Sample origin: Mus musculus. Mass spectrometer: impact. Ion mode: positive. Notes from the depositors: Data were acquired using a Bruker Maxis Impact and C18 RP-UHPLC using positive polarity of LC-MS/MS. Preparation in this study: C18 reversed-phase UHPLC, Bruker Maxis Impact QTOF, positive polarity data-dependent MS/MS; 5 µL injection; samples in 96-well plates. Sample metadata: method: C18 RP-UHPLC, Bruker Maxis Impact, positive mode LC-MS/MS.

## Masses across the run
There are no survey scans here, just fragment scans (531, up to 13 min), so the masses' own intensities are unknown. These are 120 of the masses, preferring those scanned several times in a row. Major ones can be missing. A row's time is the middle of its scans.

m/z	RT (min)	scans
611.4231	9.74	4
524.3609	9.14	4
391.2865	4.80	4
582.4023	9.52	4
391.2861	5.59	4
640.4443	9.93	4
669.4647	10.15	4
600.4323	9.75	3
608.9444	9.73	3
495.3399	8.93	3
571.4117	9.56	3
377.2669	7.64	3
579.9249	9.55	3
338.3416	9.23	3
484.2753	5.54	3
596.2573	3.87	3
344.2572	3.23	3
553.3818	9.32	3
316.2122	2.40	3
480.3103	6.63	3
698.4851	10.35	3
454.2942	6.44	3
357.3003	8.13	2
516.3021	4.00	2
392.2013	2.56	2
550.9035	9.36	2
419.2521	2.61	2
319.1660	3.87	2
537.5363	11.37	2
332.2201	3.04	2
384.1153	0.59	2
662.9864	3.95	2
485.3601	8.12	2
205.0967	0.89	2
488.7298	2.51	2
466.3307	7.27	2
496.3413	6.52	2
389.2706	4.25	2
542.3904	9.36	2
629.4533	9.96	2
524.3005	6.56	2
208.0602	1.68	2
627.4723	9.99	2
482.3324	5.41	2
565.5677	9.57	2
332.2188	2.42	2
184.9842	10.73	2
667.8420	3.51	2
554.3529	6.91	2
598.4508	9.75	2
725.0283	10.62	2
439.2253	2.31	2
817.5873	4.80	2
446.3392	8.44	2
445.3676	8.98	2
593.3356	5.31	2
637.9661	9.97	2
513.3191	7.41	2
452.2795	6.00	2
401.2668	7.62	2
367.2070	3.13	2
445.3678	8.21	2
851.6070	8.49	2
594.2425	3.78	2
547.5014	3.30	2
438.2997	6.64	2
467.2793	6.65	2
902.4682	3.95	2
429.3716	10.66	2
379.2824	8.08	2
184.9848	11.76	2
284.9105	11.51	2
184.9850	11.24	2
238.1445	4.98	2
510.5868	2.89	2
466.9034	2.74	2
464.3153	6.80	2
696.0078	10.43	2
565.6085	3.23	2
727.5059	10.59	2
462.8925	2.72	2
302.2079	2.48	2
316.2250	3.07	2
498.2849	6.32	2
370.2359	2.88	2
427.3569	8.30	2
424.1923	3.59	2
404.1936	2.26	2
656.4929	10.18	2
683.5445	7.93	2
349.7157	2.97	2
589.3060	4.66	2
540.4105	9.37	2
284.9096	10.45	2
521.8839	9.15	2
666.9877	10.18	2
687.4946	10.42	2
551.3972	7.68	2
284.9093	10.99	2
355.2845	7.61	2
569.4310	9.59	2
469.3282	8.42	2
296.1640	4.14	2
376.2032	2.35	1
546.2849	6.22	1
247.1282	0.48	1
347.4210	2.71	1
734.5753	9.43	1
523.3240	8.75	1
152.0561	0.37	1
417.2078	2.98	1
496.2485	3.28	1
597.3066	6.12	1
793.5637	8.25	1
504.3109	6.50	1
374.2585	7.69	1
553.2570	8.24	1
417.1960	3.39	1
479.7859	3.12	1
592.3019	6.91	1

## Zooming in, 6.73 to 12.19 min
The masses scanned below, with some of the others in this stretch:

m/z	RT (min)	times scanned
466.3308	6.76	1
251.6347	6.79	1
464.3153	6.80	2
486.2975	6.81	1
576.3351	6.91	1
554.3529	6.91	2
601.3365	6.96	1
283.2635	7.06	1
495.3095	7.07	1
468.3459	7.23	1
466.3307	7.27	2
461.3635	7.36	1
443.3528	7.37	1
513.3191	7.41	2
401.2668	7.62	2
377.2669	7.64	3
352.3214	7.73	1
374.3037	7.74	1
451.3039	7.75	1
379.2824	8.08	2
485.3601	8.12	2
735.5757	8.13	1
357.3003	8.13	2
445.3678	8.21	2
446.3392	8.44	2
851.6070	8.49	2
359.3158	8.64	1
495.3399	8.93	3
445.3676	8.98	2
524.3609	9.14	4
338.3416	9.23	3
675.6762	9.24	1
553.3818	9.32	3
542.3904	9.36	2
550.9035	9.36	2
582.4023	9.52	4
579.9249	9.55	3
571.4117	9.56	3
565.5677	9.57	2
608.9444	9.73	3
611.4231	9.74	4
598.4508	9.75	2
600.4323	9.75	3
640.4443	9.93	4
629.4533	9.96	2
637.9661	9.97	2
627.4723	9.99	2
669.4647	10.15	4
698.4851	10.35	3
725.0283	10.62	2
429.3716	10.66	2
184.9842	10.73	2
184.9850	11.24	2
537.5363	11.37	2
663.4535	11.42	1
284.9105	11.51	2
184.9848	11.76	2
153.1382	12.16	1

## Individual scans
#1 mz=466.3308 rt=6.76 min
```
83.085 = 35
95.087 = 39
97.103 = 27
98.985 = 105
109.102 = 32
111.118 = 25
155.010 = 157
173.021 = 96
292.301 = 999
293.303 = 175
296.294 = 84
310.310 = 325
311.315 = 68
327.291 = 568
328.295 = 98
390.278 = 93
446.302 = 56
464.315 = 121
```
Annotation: Likely the lipid LPE O-18:1 (C23H48NO6P, [M+H]+). (p = 0.86).
Peak assignments:
  390.278 C20H41NO4P+ (loss of C3H8O2)
  327.291 C20H39O3+ (loss of C3H10NO3P)
  310.310 C20H40NO+ (loss of C3H9O5P)
  296.294 C19H38NO+ (loss of C4H11O5P)
  292.301 C20H38N+
  173.021 C3H10O6P+
  155.010 C3H8O5P+
  98.985 H4O4P+

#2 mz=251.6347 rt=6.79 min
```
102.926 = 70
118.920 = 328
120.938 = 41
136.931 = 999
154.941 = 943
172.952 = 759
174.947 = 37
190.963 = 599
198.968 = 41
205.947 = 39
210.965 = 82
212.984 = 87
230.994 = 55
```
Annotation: Reads as inorganic or metal-containing ion. (p = 0.80)

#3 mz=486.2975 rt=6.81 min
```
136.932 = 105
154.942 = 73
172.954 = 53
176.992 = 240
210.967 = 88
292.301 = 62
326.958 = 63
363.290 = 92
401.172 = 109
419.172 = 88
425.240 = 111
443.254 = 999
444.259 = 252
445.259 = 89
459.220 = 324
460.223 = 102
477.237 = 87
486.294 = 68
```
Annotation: A weak lead: LPE O-18:2, C23H46NO6P, [M+Na]+. (p = 0.61).
Peak assignments:
  486.294 C23H46NNaO6P+ precursor
  443.254 C21H41NaO6P+ (loss of C2H5N)
  425.240 C21H39NaO5P+ (loss of C2H7NO)
  292.301 C20H38N+ (loss of C3H8NaO6P)
  176.992 C3H7NaO5P+

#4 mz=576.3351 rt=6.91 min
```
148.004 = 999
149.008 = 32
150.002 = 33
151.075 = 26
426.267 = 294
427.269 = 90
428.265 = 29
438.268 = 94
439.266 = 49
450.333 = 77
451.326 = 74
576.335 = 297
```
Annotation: Ion C30H51NNaO6S+, likely [M+Na]+ of C30H51NO6S; structure open. (p = 0.75). Likely class: Prenol lipids.
Candidates for C30H51NO6S [M+Na]+, with the chance of each:
  Cc1c(O)cc2c(c1C)OC(C)(CCCC(C)CCCC(C)CCCC(C)C(=O)NCCS(=O)(=O)O)CC2 (in silico), p=0.20
  something else, p=0.80
Peak assignments:
  576.335 C30H51NNaO6S+ precursor
  450.333 C28H45NNaO2+ (loss of C2H6O4S)

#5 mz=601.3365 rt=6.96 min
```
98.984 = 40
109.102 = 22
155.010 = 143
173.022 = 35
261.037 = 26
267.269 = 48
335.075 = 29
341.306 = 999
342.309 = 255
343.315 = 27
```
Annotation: Likely the lipid LPI 18:0 (C27H53O12P, [M+H]+). (p = 0.78).
Peak assignments:
  341.306 C21H41O3+
  267.269 C18H35O+
  155.010 C3H8O5P+
  98.984 H4O4P+

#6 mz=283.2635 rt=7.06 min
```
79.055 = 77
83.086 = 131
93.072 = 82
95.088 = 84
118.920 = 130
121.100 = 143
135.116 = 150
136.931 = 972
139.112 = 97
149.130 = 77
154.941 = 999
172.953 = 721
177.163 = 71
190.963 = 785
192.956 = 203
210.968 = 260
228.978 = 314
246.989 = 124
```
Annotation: Best ion formula, uncertain: C18H35O2+. A better scan would help confirm this. Some main peaks are unassigned, so the spectrum may be mixed.

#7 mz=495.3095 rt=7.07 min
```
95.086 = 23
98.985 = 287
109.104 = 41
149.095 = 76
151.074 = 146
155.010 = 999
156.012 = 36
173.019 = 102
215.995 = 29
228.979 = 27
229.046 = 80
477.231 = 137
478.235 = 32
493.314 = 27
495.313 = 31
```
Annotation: A weak lead: LPG O-18:2, C24H47O8P, [M+H]+. This ion alone may not settle the call. (p = 0.56).
Peak assignments:
  495.313 C24H48O8P+ precursor
  155.010 C3H8O5P+
  149.095 C10H13O+
  98.985 H4O4P+

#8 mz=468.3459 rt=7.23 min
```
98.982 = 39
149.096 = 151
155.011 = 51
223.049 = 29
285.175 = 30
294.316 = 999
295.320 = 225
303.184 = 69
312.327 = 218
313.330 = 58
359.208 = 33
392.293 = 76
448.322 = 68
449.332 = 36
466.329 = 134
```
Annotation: Likely the lipid LPE O-18:0 (C23H50NO6P, [M+H]+). (p = 0.87).
Peak assignments:
  392.293 C20H43NO4P+ (loss of C3H8O2)
  312.327 C20H42NO+ (loss of C3H9O5P)
  294.316 C20H40N+
  155.011 C3H8O5P+
  149.096 C10H13O+

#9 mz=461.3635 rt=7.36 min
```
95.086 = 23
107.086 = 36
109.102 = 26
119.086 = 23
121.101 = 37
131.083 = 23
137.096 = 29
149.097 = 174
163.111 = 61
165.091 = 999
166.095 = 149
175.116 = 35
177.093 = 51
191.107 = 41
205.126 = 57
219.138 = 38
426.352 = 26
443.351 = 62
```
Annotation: Ion C29H49O4+, likely [M+H]+ of C29H48O4; structure open. (p = 0.85). Likely class: Prenol lipids.
Peak assignments:
  443.351 C29H47O3+ (loss of H2O)
  191.107 C12H15O2+
  165.091 C10H13O2+
  163.111 C11H15O+
  149.097 C10H13O+

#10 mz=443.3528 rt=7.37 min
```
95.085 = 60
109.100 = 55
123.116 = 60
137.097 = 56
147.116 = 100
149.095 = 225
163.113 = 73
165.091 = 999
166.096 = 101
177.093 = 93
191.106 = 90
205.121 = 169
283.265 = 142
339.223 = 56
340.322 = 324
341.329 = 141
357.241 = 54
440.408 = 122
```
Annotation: Elutes with scan 9, and the two masses fit one molecule, C29H48O4, as [M+H]+ there and [M+H-H2O]+ here. So this ion is probably C29H47O3+.

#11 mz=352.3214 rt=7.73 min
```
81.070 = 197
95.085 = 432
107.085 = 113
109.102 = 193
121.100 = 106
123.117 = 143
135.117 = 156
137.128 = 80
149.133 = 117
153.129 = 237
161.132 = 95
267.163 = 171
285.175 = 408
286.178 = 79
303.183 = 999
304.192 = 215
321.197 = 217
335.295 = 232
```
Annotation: Best ion formula, uncertain: C22H42NO2+. A better scan would help confirm this. Some main peaks are unassigned, so the spectrum may be mixed.

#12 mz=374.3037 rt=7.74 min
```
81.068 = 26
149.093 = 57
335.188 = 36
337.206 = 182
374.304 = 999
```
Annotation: Best ion formula, uncertain: C22H41NNaO2+. This ion alone may not settle the call.

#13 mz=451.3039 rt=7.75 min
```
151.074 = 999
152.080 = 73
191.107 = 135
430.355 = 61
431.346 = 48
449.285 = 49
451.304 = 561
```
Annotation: Ion C24H44NaO6+, likely [M+Na]+ of C24H44O6; structure open. (p = 0.70).
Candidates for C24H44O6 [M+Na]+, with the chance of each:
  Sorbitan monooleate, CCCCCCCCC=CCCCCCCCC(=O)OCC(O)C1OCC(O)C1O, p=0.13
  something else, p=0.87
Peak assignments:
  451.304 C24H44NaO6+ precursor
  191.107 C12H15O2+
  151.074 C7H12NaO2+

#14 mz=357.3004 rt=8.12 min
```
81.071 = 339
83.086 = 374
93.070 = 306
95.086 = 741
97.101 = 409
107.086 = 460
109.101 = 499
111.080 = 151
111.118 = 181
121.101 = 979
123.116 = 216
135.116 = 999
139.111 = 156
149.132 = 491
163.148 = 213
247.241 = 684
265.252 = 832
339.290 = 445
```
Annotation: [M+H]+ of MG 18:1, C21H40O4; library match, given at the level the spectrum supports.
Peak assignments:
  339.290 C21H39O3+ (loss of H2O)
  265.252 C18H33O+ (loss of C3H8O3)
  247.241 C18H31+
  163.148 C12H19+
  149.132 C11H17+
  139.111 C9H15O+
  135.116 C10H15+
  123.116 C9H15+
  121.101 C9H13+
  111.118 C8H15+
  111.080 C7H11O+
  109.101 C8H13+
  107.086 C8H11+
  97.101 C7H13+
  95.086 C7H11+
  93.070 C7H9+
  83.086 C6H11+
  81.071 C6H9+

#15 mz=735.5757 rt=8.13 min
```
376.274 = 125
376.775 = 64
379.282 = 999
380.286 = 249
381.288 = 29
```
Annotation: Comes out with scan 14, and together they fit one molecule, C21H40O4, as [M+H]+ there and [2M+Na]+ here. So this ion is probably C42H80NaO8+.

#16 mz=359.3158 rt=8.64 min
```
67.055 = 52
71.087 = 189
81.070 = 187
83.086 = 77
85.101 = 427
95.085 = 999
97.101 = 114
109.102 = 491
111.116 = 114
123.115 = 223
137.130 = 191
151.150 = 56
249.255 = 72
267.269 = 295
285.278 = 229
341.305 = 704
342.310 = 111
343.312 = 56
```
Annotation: [M+H]+ of C21H42O4. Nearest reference: MG 18:0; the fit is partial. Compound class: monoacylglycerol.
Peak assignments:
  341.305 C21H41O3+ (loss of H2O)
  285.278 C18H37O2+ (loss of C3H6O2)
  267.269 C18H35O+ (loss of C3H8O3)
  109.102 C8H13+
  97.101 C7H13+
  95.085 C7H11+
  85.101 C6H13+
  83.086 C6H11+
  81.070 C6H9+
  67.055 C5H7+

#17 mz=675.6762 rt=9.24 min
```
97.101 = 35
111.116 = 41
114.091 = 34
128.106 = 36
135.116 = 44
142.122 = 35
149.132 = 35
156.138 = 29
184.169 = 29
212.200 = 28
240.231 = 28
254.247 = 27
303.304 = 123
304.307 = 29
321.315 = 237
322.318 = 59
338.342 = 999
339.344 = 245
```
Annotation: The ion is C44H87N2O2+. (p = 1.00). Likely class: Fatty Acyls.
Peak assignments:
  338.342 C22H44NO+
  321.315 C22H41O+
  303.304 C22H39+
  135.116 C10H15+
  111.116 C8H15+

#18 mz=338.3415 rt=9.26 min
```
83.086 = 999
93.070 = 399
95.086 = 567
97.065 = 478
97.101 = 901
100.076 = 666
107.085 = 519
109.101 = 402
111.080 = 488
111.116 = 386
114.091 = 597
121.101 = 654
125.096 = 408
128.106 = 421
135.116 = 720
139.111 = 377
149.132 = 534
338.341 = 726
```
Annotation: The ion is C22H44NO+. (p = 1.00). Likely class: Fatty Acyls.
Peak assignments:
  338.341 C22H44NO+ precursor
  149.132 C11H17+
  139.111 C9H15O+ (loss of C13H29N)
  125.096 C8H13O+
  121.101 C9H13+
  114.091 C6H12NO+
  111.116 C8H15+
  111.080 C7H11O+
  109.101 C8H13+
  107.085 C8H11+
  100.076 C5H10NO+
  97.101 C7H13+
  97.065 C6H9O+
  95.086 C7H11+
  93.070 C7H9+
  83.086 C6H11+

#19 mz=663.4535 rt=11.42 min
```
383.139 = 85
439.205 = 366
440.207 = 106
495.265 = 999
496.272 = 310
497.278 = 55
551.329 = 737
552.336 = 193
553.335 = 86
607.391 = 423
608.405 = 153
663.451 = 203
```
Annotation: Level 2: Tris(2,4-di-tert-butylphenyl)phosphate | C42H63O4P | [M+H]+ | CC(C)(C)c1ccc(OP(=O)(Oc2ccc(C(C)(C)C)cc2C(C)(C)C)Oc2ccc(C(C)(C)C)cc2C(C)(C)C)c(C(C)(C)C)c1. (Organic phosphoric acids and derivatives).
Peak assignments:
  663.451 C42H64O4P+ precursor
  607.391 C38H56O4P+ (loss of C4H8)
  552.336 C34H49O4P+•
  551.329 C34H48O4P+ (loss of C8H16)
  496.272 C30H41O4P+•
  495.265 C30H40O4P+ (loss of C12H24)
  439.205 C26H32O4P+
  383.139 C22H24O4P+

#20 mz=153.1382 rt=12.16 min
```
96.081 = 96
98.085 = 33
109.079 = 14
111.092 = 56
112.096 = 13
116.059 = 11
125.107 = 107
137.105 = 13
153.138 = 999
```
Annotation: The ion is C9H17N2+. (p = 1.00). Likely class: Azepanes.
Peak assignments:
  153.138 C9H17N2+ precursor
  125.107 C7H13N2+ (loss of C2H4)
  111.092 C6H11N2+ (loss of C3H6)
  96.081 C6H10N+ (loss of C3H7N)

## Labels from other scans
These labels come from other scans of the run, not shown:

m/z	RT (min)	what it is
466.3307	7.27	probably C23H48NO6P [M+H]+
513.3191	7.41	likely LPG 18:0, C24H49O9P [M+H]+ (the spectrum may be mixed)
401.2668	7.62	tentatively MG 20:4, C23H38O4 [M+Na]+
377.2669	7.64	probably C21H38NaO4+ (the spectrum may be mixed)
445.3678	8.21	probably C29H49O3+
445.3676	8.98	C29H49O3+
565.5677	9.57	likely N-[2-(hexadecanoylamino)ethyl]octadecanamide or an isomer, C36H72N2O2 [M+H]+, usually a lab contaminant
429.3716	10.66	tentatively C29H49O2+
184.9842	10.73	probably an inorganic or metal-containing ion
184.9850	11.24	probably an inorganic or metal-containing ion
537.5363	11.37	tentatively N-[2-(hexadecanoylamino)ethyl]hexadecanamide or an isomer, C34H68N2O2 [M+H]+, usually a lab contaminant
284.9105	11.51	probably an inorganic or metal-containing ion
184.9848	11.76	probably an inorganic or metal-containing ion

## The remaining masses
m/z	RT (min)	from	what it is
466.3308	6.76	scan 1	likely LPE O-18:1, C23H48NO6P [M+H]+
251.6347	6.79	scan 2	probably an inorganic or metal-containing ion
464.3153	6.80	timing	probably [M+H]+ of the molecule that gives 486.2975 (tentatively LPE O-18:2)
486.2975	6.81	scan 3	tentatively LPE O-18:2, C23H46NO6P [M+Na]+
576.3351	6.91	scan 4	probably C30H51NO6S [M+Na]+
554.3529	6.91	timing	probably [M+H]+ of the molecule that gives 576.3351 (C30H51NO6S)
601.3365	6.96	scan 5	likely LPI 18:0, C27H53O12P [M+H]+
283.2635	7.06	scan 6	tentatively C18H35O2+ (the spectrum may be mixed)
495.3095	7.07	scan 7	tentatively LPG O-18:2, C24H47O8P [M+H]+
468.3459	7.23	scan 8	likely LPE O-18:0, C23H50NO6P [M+H]+
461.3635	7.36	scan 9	probably C29H48O4 [M+H]+
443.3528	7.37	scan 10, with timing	probably [M+H-H2O]+ of the molecule that gives 461.3635 (C29H48O4)
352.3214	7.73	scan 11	tentatively C22H42NO2+ (the spectrum may be mixed)
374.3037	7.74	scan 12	tentatively C22H41NNaO2+
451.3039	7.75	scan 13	probably C24H44O6 [M+Na]+
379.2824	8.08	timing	probably [M+Na]+ of the molecule that gives 357.3003 (putatively MG 18:1)
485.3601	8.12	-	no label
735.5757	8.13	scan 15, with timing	probably [2M+Na]+ of the molecule that gives 357.3003 (putatively MG 18:1)
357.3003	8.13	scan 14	putatively MG 18:1, C21H40O4 [M+H]+
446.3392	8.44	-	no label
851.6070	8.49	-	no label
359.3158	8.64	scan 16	tentatively MG 18:0 or an isomer, C21H42O4 [M+H]+
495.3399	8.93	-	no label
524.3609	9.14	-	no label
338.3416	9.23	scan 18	C22H44NO+
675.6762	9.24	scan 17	C44H87N2O2+
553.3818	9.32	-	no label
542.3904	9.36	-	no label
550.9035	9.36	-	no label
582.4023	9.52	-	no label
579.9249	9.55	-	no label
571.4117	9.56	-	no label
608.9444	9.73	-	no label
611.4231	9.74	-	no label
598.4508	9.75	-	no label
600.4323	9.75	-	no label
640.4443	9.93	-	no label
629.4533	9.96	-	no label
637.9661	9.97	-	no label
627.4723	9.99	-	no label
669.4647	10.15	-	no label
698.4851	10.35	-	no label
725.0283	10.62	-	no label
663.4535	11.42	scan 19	putatively Tris(2,4-di-tert-butylphenyl)phosphate, C42H63O4P [M+H]+, usually a lab contaminant
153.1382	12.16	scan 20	C9H17N2+

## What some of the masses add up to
- At 6.81 min, 2 masses probably come from one molecule, tentatively LPE O-18:2 (C23H46NO6P): 486.2975 [M+Na]+ and 464.3153 [M+H]+.
- At 6.91 min, 2 masses probably come from one molecule, C30H51NO6S: 576.3351 [M+Na]+ and 554.3529 [M+H]+.
- At 7.36 min, 2 masses probably come from one molecule, C29H48O4: 461.3635 [M+H]+ and 443.3528 [M+H-H2O]+.
- At 8.13 min, 3 masses probably come from one molecule, putatively MG 18:1 (C21H40O4): 357.3003 [M+H]+, 379.2824 [M+Na]+ and 735.5757 [2M+Na]+.